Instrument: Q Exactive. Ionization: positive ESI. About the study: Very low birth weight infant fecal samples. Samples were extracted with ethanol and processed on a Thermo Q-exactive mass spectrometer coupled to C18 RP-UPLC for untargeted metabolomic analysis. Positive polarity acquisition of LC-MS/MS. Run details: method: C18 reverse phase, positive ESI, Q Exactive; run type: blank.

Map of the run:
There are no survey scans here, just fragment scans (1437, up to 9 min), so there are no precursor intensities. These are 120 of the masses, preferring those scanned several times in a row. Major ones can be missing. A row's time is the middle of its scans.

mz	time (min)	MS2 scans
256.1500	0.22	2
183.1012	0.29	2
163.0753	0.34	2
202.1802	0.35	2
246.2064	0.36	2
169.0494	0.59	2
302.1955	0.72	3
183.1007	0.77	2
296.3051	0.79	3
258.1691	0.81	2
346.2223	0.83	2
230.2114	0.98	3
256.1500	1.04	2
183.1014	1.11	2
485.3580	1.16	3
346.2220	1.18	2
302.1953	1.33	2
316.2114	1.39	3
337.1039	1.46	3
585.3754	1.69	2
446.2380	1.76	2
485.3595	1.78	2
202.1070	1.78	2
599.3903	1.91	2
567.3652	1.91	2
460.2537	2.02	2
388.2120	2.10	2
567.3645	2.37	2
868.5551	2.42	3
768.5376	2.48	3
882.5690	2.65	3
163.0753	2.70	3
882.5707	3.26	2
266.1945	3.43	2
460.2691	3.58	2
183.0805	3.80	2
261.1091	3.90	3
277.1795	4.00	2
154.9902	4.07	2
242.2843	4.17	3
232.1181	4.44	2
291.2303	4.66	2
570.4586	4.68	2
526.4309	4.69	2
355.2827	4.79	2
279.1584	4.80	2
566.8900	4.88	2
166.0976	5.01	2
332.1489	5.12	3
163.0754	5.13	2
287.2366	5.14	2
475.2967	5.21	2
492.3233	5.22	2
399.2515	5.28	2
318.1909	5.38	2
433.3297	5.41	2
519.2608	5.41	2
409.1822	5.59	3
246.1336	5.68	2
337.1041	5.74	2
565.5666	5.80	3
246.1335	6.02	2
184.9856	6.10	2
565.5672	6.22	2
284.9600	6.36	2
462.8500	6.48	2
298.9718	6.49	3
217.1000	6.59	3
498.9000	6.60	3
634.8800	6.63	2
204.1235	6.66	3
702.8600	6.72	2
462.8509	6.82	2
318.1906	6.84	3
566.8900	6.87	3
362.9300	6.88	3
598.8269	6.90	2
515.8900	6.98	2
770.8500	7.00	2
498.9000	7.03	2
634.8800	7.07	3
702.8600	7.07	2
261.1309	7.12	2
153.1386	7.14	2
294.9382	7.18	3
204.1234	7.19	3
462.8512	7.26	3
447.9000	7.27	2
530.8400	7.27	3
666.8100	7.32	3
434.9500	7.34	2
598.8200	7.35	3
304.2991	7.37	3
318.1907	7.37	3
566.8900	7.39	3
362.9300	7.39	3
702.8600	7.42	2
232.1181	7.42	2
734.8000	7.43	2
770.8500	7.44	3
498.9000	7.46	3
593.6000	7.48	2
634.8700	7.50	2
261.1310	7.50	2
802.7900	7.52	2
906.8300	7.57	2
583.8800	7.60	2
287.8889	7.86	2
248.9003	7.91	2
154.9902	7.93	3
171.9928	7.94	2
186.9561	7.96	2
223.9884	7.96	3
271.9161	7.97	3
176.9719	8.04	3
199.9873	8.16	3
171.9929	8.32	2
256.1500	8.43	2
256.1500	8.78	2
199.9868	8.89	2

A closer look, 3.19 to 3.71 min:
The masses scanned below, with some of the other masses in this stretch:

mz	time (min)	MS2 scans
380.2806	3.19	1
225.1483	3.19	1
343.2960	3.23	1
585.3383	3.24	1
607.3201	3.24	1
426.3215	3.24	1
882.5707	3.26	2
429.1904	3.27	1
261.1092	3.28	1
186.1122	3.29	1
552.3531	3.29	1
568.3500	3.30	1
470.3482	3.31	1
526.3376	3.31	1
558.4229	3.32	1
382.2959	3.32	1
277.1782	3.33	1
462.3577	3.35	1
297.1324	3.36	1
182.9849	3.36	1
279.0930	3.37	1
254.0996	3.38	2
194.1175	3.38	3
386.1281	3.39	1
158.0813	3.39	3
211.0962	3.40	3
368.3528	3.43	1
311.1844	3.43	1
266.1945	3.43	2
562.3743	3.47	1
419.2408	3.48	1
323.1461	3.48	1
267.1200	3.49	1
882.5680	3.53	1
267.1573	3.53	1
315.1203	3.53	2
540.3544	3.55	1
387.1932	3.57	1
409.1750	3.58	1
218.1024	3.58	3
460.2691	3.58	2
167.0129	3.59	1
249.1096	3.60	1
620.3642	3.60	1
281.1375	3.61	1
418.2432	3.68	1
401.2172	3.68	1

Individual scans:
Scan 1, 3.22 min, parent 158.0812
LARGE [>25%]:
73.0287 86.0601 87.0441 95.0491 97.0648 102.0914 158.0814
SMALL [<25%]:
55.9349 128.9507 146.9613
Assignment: Tentative composition C7H12NO3+.
Peaks:
m/z 158.0814 C7H12NO3+ precursor
m/z 102.0914 C5H12NO+ loss of C2O2
m/z 97.0648 C6H9O+ loss of CH3NO2
m/z 95.0491 C6H7O+ loss of CH5NO2
m/z 87.0441 C4H7O2+ loss of C3H5NO
m/z 86.0601 C4H8NO+ loss of C3H4O2
m/z 73.0287 C3H5O2+ loss of C4H7NO

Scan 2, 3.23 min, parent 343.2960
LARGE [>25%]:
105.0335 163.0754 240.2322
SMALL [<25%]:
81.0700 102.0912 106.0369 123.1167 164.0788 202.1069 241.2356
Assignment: Ion formula C19H39N2O3+; adduct and structure open. A better scan would help confirm this.
Peaks:
m/z 240.2322 C15H30NO+
m/z 163.0754 C10H11O2+
m/z 123.1167 C9H15+
m/z 105.0335 C7H5O+

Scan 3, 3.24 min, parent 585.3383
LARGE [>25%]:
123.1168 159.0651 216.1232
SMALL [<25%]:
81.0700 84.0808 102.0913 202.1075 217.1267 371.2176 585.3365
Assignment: Tentative composition C29H49N2O10+.
Peaks:
m/z 585.3365 C29H49N2O10+ precursor
m/z 371.2176 C18H31N2O6+
m/z 216.1232 C10H18NO4+
m/z 202.1075 C9H16NO4+
m/z 159.0651 C7H11O4+
m/z 123.1168 C9H15+
m/z 102.0913 C5H12NO+
m/z 84.0808 C5H10N+
m/z 81.0700 C6H9+

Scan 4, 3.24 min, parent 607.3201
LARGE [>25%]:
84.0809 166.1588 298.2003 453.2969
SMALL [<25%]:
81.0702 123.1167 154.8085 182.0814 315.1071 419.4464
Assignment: By mass alone: 84.0809 C5H10N+, 81.0702 C6H9+. Often a marker: 84.0809 (lysine or pipecolate immonium); isomers are possible. Formula: undetermined. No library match.

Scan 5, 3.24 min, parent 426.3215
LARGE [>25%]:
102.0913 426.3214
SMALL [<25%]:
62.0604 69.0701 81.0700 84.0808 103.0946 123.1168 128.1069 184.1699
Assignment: Ion C24H44NO5+, likely [M+H]+ of C24H43NO5; structure open.
Peaks:
m/z 426.3214 C24H44NO5+ precursor
m/z 128.1069 C7H14NO+
m/z 123.1168 C9H15+
m/z 102.0913 C5H12NO+
m/z 81.0700 C6H9+

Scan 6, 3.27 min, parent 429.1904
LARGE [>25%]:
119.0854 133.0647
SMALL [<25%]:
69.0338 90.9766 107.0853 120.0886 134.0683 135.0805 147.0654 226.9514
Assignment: Ion formula C24H29O7+; adduct and structure open.
Peaks:
m/z 147.0654 C6H11O4+
m/z 135.0805 C9H11O+
m/z 133.0647 C9H9O+
m/z 119.0854 C9H11+
m/z 107.0853 C8H11+
m/z 69.0338 C4H5O+

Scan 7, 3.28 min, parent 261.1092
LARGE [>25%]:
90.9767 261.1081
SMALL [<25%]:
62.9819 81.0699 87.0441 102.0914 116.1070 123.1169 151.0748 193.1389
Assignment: Tentative composition C13H18NaO4+. A better scan would help confirm this.

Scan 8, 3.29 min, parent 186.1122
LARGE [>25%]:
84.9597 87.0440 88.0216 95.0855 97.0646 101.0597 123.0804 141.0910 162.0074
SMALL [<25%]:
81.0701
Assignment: Tentative composition C9H16NO3+. A better scan would help confirm this.
Peaks:
m/z 141.0910 C8H13O2+ loss of CH3NO
m/z 123.0804 C8H11O+ loss of CH5NO2
m/z 101.0597 C5H9O2+ loss of C4H7NO
m/z 97.0646 C6H9O+ loss of C3H7NO2
m/z 95.0855 C7H11+ loss of C2H5NO3
m/z 87.0440 C4H7O2+ loss of C5H9NO
m/z 81.0701 C6H9+

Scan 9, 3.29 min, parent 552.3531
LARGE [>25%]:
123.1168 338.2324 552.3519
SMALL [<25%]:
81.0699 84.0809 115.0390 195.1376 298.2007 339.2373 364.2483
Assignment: Candidate ion formulas, none certain: C30H50NO8+ 0.18. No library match.

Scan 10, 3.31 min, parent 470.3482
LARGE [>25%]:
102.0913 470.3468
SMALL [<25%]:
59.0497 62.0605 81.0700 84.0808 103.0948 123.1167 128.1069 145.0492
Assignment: Tentative composition C26H48NO6+. Another ion of the same compound would help confirm this.
Peaks:
m/z 470.3468 C26H48NO6+ precursor
m/z 128.1069 C7H14NO+
m/z 123.1167 C9H15+
m/z 102.0913 C5H12NO+
m/z 81.0700 C6H9+

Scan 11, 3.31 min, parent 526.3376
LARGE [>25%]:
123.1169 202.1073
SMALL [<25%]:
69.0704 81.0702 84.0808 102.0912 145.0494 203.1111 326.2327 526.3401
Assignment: By mass alone: 84.0808 C5H10N+. Candidate ion formulas, none certain: C28H48NO8+ 0.29. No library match.

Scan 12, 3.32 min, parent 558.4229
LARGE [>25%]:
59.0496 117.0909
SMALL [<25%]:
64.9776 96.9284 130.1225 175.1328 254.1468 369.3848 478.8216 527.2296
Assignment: C27H56O10, seen as [M+NH4]+; assigned to PPG (9), CC(O)COC(C)COC(C)COC(C)COC(C)COC(C)COC(C)COC(C)COC(C)CO. Class: Organooxygen compounds.
Possible structures for C27H56O10 [M+NH4]+ (probability):
PPG (9), CC(O)COC(C)COC(C)COC(C)COC(C)COC(C)COC(C)COC(C)COC(C)CO, p=94%
not listed, p=6%
Peaks:
m/z 175.1328 C9H19O3+
m/z 117.0909 C6H13O2+
m/z 59.0496 C3H7O+

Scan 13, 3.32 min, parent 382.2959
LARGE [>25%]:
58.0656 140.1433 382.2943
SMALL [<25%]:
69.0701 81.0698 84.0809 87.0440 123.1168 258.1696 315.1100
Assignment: Ion formula C22H40NO4+; adduct and structure open.
Peaks:
m/z 382.2943 C22H40NO4+ precursor
m/z 258.1696 C13H24NO4+
m/z 140.1433 C9H18N+
m/z 123.1168 C9H15+
m/z 87.0440 C4H7O2+
m/z 84.0809 C5H10N+
m/z 81.0698 C6H9+
m/z 69.0701 C5H9+
m/z 58.0656 C3H8N+

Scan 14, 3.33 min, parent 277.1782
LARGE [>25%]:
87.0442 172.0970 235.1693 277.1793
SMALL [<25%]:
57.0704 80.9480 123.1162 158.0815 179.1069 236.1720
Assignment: Ion C17H25O3+, likely [M+H]+ of C17H24O3; structure open.
Possible structures for C17H24O3 [M+H]+ (probability):
(2,6-ditert-butyl-4-formylphenyl) acetate, CC(=O)Oc1c(C(C)(C)C)cc(C=O)cc1C(C)(C)C, p=19%
not listed, p=81%
Peaks:
m/z 277.1793 C17H25O3+ precursor
m/z 235.1693 C15H23O2+ loss of C2H2O
m/z 179.1069 C11H15O2+ loss of C6H10O
m/z 87.0442 C4H7O2+
m/z 57.0704 C4H9+

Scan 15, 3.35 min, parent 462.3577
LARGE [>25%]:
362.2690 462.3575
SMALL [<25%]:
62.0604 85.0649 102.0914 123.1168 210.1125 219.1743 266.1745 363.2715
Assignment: Ion C28H48NO4+, likely [M+H]+ of C28H47NO4; structure open.
Possible structures for C28H47NO4 [M+H]+ (probability):
CC(C)(C)c1cc(CCC(=O)OCCN2C(C)(C)CC(O)CC2(C)C)cc(C(C)(C)C)c1O (in silico), p=18%
CC(C)(C)c1cc(CCC(=O)OC2CC(C)(C)N(CCO)C(C)(C)C2)cc(C(C)(C)C)c1O, p=6%
CCCCc1cc(CCC(=O)OCCN2C(C)(C)CC(O)CC2(C)C)cc(CCCC)c1O, p=5%
not listed, p=71%
Peaks:
m/z 462.3575 C28H48NO4+ precursor
m/z 362.2690 C22H36NO3+
m/z 266.1745 C15H24NO3+
m/z 219.1743 C15H23O+
m/z 210.1125 C11H16NO3+
m/z 123.1168 C9H15+
m/z 102.0914 C5H12NO+
m/z 85.0649 C5H9O+
m/z 62.0604 C2H8NO+

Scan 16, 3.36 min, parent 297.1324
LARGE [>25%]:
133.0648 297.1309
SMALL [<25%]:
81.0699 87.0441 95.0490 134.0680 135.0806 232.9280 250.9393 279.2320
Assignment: Ion C15H21O6+, likely [M+H]+ of C15H20O6; structure open.
Peaks:
m/z 297.1309 C15H21O6+ precursor
m/z 135.0806 C9H11O+
m/z 133.0648 C9H9O+
m/z 95.0490 C6H7O+
m/z 87.0441 C4H7O2+
m/z 81.0699 C6H9+

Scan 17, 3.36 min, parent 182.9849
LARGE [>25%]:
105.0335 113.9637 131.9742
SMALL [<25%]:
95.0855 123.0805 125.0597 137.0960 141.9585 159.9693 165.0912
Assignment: Probably not a sample metabolite as such: iron adduct ion, FeC5H7N2O2+. A better scan would help confirm this.

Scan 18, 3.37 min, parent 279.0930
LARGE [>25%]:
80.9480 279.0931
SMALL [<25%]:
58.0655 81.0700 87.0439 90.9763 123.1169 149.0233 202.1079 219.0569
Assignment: Tentative composition C18H16OP+.

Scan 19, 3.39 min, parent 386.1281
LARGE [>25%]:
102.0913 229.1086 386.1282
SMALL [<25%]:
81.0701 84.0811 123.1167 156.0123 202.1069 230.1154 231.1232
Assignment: Ion C18H20N5O3S+, likely [M+H]+ of C18H19N5O3S; structure open.
Possible structures for C18H19N5O3S [M+H]+ (probability):
Nc1ccc(S(=O)(=O)Nc2nc3ccccc3nc2N2CCOCC2)cc1, p=41%
not listed, p=59%
Peaks:
m/z 386.1282 C18H20N5O3S+ precursor
m/z 231.1232 C12H15N4O+
m/z 229.1086 C12H13N4O+
m/z 202.1069 C10H12N5+
m/z 156.0123 C6H6NO2S+
m/z 123.1167 C9H15+
m/z 102.0913 C5H12NO+
m/z 84.0811 C5H10N+
m/z 81.0701 C6H9+

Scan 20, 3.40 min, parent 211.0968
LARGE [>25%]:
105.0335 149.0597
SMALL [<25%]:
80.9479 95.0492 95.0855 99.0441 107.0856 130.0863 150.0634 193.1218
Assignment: [M+H]+ of C11H14O4; a weak lead is 2-(2-Hydroxyethoxy)ethyl benzoate, O=C(OCCOCCO)c1ccccc1 or something close to it. Class: Benzene and substituted derivatives.
Possible structures for C11H14O4 [M+H]+ (probability):
2-(2-Hydroxyethoxy)ethyl benzoate, O=C(OCCOCCO)c1ccccc1, p=43%
not listed, p=57%
Peaks:
m/z 149.0597 C9H9O2+ loss of C2H6O2
m/z 105.0335 C7H5O+
m/z 99.0441 C5H7O2+
m/z 95.0855 C7H11+

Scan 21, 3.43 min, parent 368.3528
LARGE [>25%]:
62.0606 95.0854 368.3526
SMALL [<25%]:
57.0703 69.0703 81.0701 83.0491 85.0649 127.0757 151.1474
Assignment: NAE 21:1, C23H45NO2, [M+H]+; N-acylethanolamine by its class-specific fragments.
Peaks:
m/z 368.3526 C23H46NO2+ precursor
m/z 151.1474 C11H19+
m/z 127.0757 C7H11O2+
m/z 95.0854 C7H11+
m/z 85.0649 C5H9O+
m/z 83.0491 C5H7O+
m/z 81.0701 C6H9+
m/z 69.0703 C5H9+
m/z 62.0606 C2H8NO+
m/z 57.0703 C4H9+

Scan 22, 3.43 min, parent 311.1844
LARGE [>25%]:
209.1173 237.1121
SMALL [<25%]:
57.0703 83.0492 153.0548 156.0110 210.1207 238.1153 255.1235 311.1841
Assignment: Ion C17H27O5+, likely [M+H]+ of C17H26O5; structure open.
Peaks:
m/z 311.1841 C17H27O5+ precursor
m/z 255.1235 C13H19O5+ loss of C4H8
m/z 237.1121 C13H17O4+ loss of C4H10O
m/z 209.1173 C12H17O3+
m/z 153.0548 C8H9O3+
m/z 83.0492 C5H7O+
m/z 57.0703 C4H9+

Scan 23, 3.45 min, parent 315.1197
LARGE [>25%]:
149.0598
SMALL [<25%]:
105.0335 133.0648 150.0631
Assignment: [M+H]+ of C18H18O5; best candidate, uncertain: Diethylene glycol dibenzoate, O=C(OCCOCCOC(=O)c1ccccc1)c1ccccc1. A better scan would help confirm this.
Possible structures for C18H18O5 [M+H]+ (probability):
Diethylene glycol dibenzoate, O=C(OCCOCCOC(=O)c1ccccc1)c1ccccc1, p=53%
not listed, p=47%
Peaks:
m/z 149.0598 C9H9O2+
m/z 133.0648 C9H9O+
m/z 105.0335 C7H5O+

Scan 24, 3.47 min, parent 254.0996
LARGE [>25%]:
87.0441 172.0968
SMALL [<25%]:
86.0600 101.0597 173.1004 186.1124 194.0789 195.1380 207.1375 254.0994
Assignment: [M+Na]+ of C10H17NO5; best candidate, uncertain: 2-[acetyl(2-acetyloxyethyl)amino]ethyl acetate, CC(=O)OCCN(CCOC(C)=O)C(C)=O.
Possible structures for C10H17NO5 [M+Na]+ (probability):
2-[acetyl(2-acetyloxyethyl)amino]ethyl acetate, CC(=O)OCCN(CCOC(C)=O)C(C)=O, p=64%
not listed, p=36%
Peaks:
m/z 254.0994 C10H17NNaO5+ precursor
m/z 194.0789 C8H13NNaO3+ loss of C2H4O2
m/z 186.1124 C9H16NO3+ loss of CHNaO2
m/z 172.0968 C8H14NO3+ loss of C2H3NaO2
m/z 101.0597 C5H9O2+
m/z 87.0441 C4H7O2+

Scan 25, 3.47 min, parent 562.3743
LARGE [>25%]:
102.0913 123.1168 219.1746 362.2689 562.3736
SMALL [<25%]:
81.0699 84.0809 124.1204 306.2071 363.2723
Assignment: Tentative composition C32H52NO7+.
Possible structures for C32H51NO7 [M+H]+ (probability):
CC(C)(C)c1cc(CCC(=O)OCCN2C(C)(C)CC(OC(=O)CCC(=O)O)CC2(C)C)cc(C(C)(C)C)c1O (in silico), p=19%
not listed, p=81%
Peaks:
m/z 562.3736 C32H52NO7+ precursor
m/z 362.2689 C22H36NO3+
m/z 306.2071 C18H28NO3+
m/z 219.1746 C15H23O+
m/z 123.1168 C9H15+
m/z 102.0913 C5H12NO+
m/z 84.0809 C5H10N+
m/z 81.0699 C6H9+

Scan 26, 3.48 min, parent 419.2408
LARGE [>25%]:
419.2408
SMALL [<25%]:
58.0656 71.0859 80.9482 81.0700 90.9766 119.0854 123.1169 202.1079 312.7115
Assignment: Tentative composition C22H36NaO6+. A better scan would help confirm this.

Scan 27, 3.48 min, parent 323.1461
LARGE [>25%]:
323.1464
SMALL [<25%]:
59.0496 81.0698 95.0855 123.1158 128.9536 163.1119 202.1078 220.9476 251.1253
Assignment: By mass alone: 59.0496 C3H7O+. Formula: undetermined. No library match.

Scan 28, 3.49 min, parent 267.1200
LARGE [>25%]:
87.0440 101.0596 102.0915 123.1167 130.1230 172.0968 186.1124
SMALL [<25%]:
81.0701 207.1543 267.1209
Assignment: Tentative composition C14H19O5+. This spectrum alone may not be enough to confirm it.

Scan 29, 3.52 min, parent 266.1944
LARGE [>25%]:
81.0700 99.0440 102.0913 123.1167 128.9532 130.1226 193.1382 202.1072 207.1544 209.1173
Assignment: Formula: undetermined. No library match.

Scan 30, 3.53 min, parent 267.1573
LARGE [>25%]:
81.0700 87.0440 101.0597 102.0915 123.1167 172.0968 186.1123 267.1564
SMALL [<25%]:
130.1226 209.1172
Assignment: Tentative composition C15H23O4+. A better scan would help confirm this.

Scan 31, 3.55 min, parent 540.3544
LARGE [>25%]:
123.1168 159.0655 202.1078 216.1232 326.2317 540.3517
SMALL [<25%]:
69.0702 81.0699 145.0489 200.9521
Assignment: By mass alone: 69.0702 C5H9+. Candidate ion formulas, none certain: C29H50NO8+ 0.34. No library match.

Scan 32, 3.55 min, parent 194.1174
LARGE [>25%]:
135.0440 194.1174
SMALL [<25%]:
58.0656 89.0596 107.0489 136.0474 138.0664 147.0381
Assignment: [M]+ of C11H16NO2; a weak lead is (4-carboxyphenyl)methyl-trimethylazanium, C[N+](C)(C)Cc1ccc(C(=O)O)cc1 or something close to it.
Possible structures for C11H16NO2 [M]+ (probability):
(4-carboxyphenyl)methyl-trimethylazanium, C[N+](C)(C)Cc1ccc(C(=O)O)cc1, p=40%
(3-carboxyphenyl)methyl-trimethylazanium, C[N+](C)(C)Cc1cccc(C(=O)O)c1, p=6%
not listed, p=54%
Peaks:
m/z 194.1174 C11H16NO2+ precursor
m/z 135.0440 C8H7O2+ loss of C3H9N
m/z 107.0489 C7H7O+ loss of C4H9NO
m/z 58.0656 C3H8N+

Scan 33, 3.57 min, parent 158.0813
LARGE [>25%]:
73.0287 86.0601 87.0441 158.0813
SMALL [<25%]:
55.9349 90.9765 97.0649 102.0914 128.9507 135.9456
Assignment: Tentative composition C7H12NO3+.
Peaks:
m/z 158.0813 C7H12NO3+ precursor
m/z 102.0914 C5H12NO+ loss of C2O2
m/z 97.0649 C6H9O+ loss of CH3NO2
m/z 87.0441 C4H7O2+ loss of C3H5NO
m/z 86.0601 C4H8NO+ loss of C3H4O2
m/z 73.0287 C3H5O2+ loss of C4H7NO

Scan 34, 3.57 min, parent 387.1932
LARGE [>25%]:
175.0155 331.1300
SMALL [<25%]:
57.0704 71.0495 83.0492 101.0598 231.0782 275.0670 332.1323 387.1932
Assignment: Tentative composition C21H27N2O5+.
Peaks:
m/z 387.1932 C21H27N2O5+ precursor
m/z 331.1300 C17H19N2O5+ loss of C4H8
m/z 275.0670 C13H11N2O5+
m/z 231.0782 C12H11N2O3+
m/z 101.0598 C5H9O2+
m/z 83.0492 C5H7O+
m/z 71.0495 C4H7O+
m/z 57.0704 C4H9+

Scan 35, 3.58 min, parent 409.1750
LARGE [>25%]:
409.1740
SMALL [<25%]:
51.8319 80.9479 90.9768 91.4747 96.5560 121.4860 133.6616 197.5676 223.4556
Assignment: Tentative composition C21H26N2NaO5+. Another ion of the same compound would help confirm this.

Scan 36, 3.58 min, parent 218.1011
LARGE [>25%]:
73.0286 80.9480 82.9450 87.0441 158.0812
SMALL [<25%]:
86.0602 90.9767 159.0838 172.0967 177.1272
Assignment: Tentative composition C9H16NO5+. A better scan would help confirm this.
Possible structures for C9H15NO5 [M+H]+ (probability):
2-[2-acetyloxyethyl(formyl)amino]ethyl acetate, CC(=O)OCCN(C=O)CCOC(C)=O, p=11%
not listed, p=89%
Peaks:
m/z 172.0967 C8H14NO3+ loss of CH2O2
m/z 158.0812 C7H12NO3+ loss of C2H4O2
m/z 87.0441 C4H7O2+
m/z 86.0602 C4H8NO+
m/z 73.0286 C3H5O2+

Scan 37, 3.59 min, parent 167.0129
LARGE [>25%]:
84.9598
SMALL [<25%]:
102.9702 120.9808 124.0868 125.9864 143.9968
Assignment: Reads as inorganic or metal-containing ion.

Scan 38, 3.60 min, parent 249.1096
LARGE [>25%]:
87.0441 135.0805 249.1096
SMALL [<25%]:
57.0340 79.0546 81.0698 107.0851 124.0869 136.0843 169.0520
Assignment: Tentative composition C12H18NaO4+. A better scan would help confirm this.
Peaks:
m/z 249.1096 C12H18NaO4+ precursor
m/z 135.0805 C9H11O+
m/z 107.0851 C8H11+
m/z 87.0441 C4H7O2+
m/z 81.0698 C6H9+
m/z 79.0546 C6H7+
m/z 57.0340 C3H5O+

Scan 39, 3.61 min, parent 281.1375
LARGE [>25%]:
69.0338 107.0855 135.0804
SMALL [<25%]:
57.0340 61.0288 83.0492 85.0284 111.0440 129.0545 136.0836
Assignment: Ion formula C15H21O5+; adduct and structure open.
Possible structures for C15H22O6 [M+H-H2O]+ (probability):
Cc1ccc(C2OC(CO)C(O)C(C(O)CO)O2)cc1C, p=27%
Cc1ccc(C2OCC(O)C(C(O)C(O)CO)O2)cc1C, p=9%
Cc1ccc(C2OCC(O)C(C(O)C(O)CO)O2)c(C)c1, p=7%
not listed, p=57%
Peaks:
m/z 135.0804 C9H11O+
m/z 129.0545 C6H9O3+
m/z 111.0440 C6H7O2+
m/z 107.0855 C8H11+
m/z 85.0284 C4H5O2+
m/z 83.0492 C5H7O+
m/z 69.0338 C4H5O+
m/z 61.0288 C2H5O2+
m/z 57.0340 C3H5O+

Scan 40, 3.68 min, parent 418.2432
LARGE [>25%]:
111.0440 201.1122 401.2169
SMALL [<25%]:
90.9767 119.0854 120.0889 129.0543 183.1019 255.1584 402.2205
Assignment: Ion formula C20H36NO8+; adduct and structure open.
Peaks:
m/z 401.2169 C20H33O8+ loss of NH3
m/z 255.1584 C14H23O4+
m/z 201.1122 C10H17O4+
m/z 183.1019 C10H15O3+
m/z 129.0543 C6H9O3+
m/z 119.0854 C9H11+
m/z 111.0440 C6H7O2+

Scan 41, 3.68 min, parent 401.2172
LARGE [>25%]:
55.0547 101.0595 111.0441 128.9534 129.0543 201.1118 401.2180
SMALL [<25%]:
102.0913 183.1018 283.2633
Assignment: Ion formula C20H33O8+; adduct and structure open.
Peaks:
m/z 401.2180 C20H33O8+ precursor
m/z 201.1118 C10H17O4+
m/z 183.1018 C10H15O3+
m/z 129.0543 C6H9O3+
m/z 111.0441 C6H7O2+
m/z 101.0595 C5H9O2+
m/z 55.0547 C4H7+

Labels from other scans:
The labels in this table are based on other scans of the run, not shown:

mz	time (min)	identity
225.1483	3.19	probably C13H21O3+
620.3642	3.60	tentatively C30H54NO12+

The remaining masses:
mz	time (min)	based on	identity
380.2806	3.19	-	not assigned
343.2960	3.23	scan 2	probably C19H39N2O3+
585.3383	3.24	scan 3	tentatively C29H49N2O10+
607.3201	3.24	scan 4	not assigned
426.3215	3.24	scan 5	probably C24H43NO5 [M+H]+
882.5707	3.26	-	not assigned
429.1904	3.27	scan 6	C24H29O7+
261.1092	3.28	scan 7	tentatively C13H18NaO4+
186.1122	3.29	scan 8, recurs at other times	tentatively C9H16NO3+ (perhaps background, or a peak's tail)
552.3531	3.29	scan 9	not assigned
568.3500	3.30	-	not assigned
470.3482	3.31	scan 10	tentatively C26H48NO6+
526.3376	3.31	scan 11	not assigned
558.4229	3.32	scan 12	PPG (9), C27H56O10 [M+NH4]+, usually a lab contaminant
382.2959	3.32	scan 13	C22H40NO4+
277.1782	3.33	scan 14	probably C17H24O3 [M+H]+
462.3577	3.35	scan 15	probably C28H47NO4 [M+H]+
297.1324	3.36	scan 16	probably C15H20O6 [M+H]+
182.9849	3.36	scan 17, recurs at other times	probably an iron adduct ion (perhaps background, or a peak's tail)
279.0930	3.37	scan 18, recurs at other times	tentatively C18H16OP+ (perhaps background, or a peak's tail)
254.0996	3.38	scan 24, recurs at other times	tentatively 2-[acetyl(2-acetyloxyethyl)amino]ethyl acetate, C10H17NO5 [M+Na]+, usually a lab contaminant (perhaps background, or a peak's tail)
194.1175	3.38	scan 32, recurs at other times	tentatively (4-carboxyphenyl)methyl-trimethylazanium or an isomer, C11H16NO2 [M]+, usually a lab contaminant (perhaps background, or a peak's tail)
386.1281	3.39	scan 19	probably C18H19N5O3S [M+H]+
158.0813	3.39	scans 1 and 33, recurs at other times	tentatively C7H12NO3+ (perhaps background, or a peak's tail)
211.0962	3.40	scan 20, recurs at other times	tentatively 2-(2-Hydroxyethoxy)ethyl benzoate or an isomer, C11H14O4 [M+H]+, usually a lab contaminant (perhaps background, or a peak's tail)
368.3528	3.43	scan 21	NAE 21:1, C23H45NO2 [M+H]+
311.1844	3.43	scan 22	probably C17H26O5 [M+H]+
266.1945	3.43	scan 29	not assigned
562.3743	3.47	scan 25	tentatively C32H52NO7+
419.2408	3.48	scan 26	tentatively C22H36NaO6+
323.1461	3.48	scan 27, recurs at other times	not assigned (perhaps background, or a peak's tail)
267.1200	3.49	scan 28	tentatively C14H19O5+
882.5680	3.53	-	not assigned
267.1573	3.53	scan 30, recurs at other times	tentatively C15H23O4+ (perhaps background, or a peak's tail)
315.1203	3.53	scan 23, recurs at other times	tentatively Diethylene glycol dibenzoate, C18H18O5 [M+H]+, usually a lab contaminant (perhaps background, or a peak's tail)
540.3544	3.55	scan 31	not assigned
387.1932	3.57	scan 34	tentatively C21H27N2O5+
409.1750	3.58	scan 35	tentatively C21H26N2NaO5+
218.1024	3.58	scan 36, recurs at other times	tentatively C9H16NO5+ (perhaps background, or a peak's tail)
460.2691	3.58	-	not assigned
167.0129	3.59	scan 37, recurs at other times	probably an inorganic or metal-containing ion (perhaps background, or a peak's tail)
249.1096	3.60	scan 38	tentatively C12H18NaO4+
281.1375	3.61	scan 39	C15H21O5+
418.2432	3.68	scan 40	C20H36NO8+
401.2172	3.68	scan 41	C20H33O8+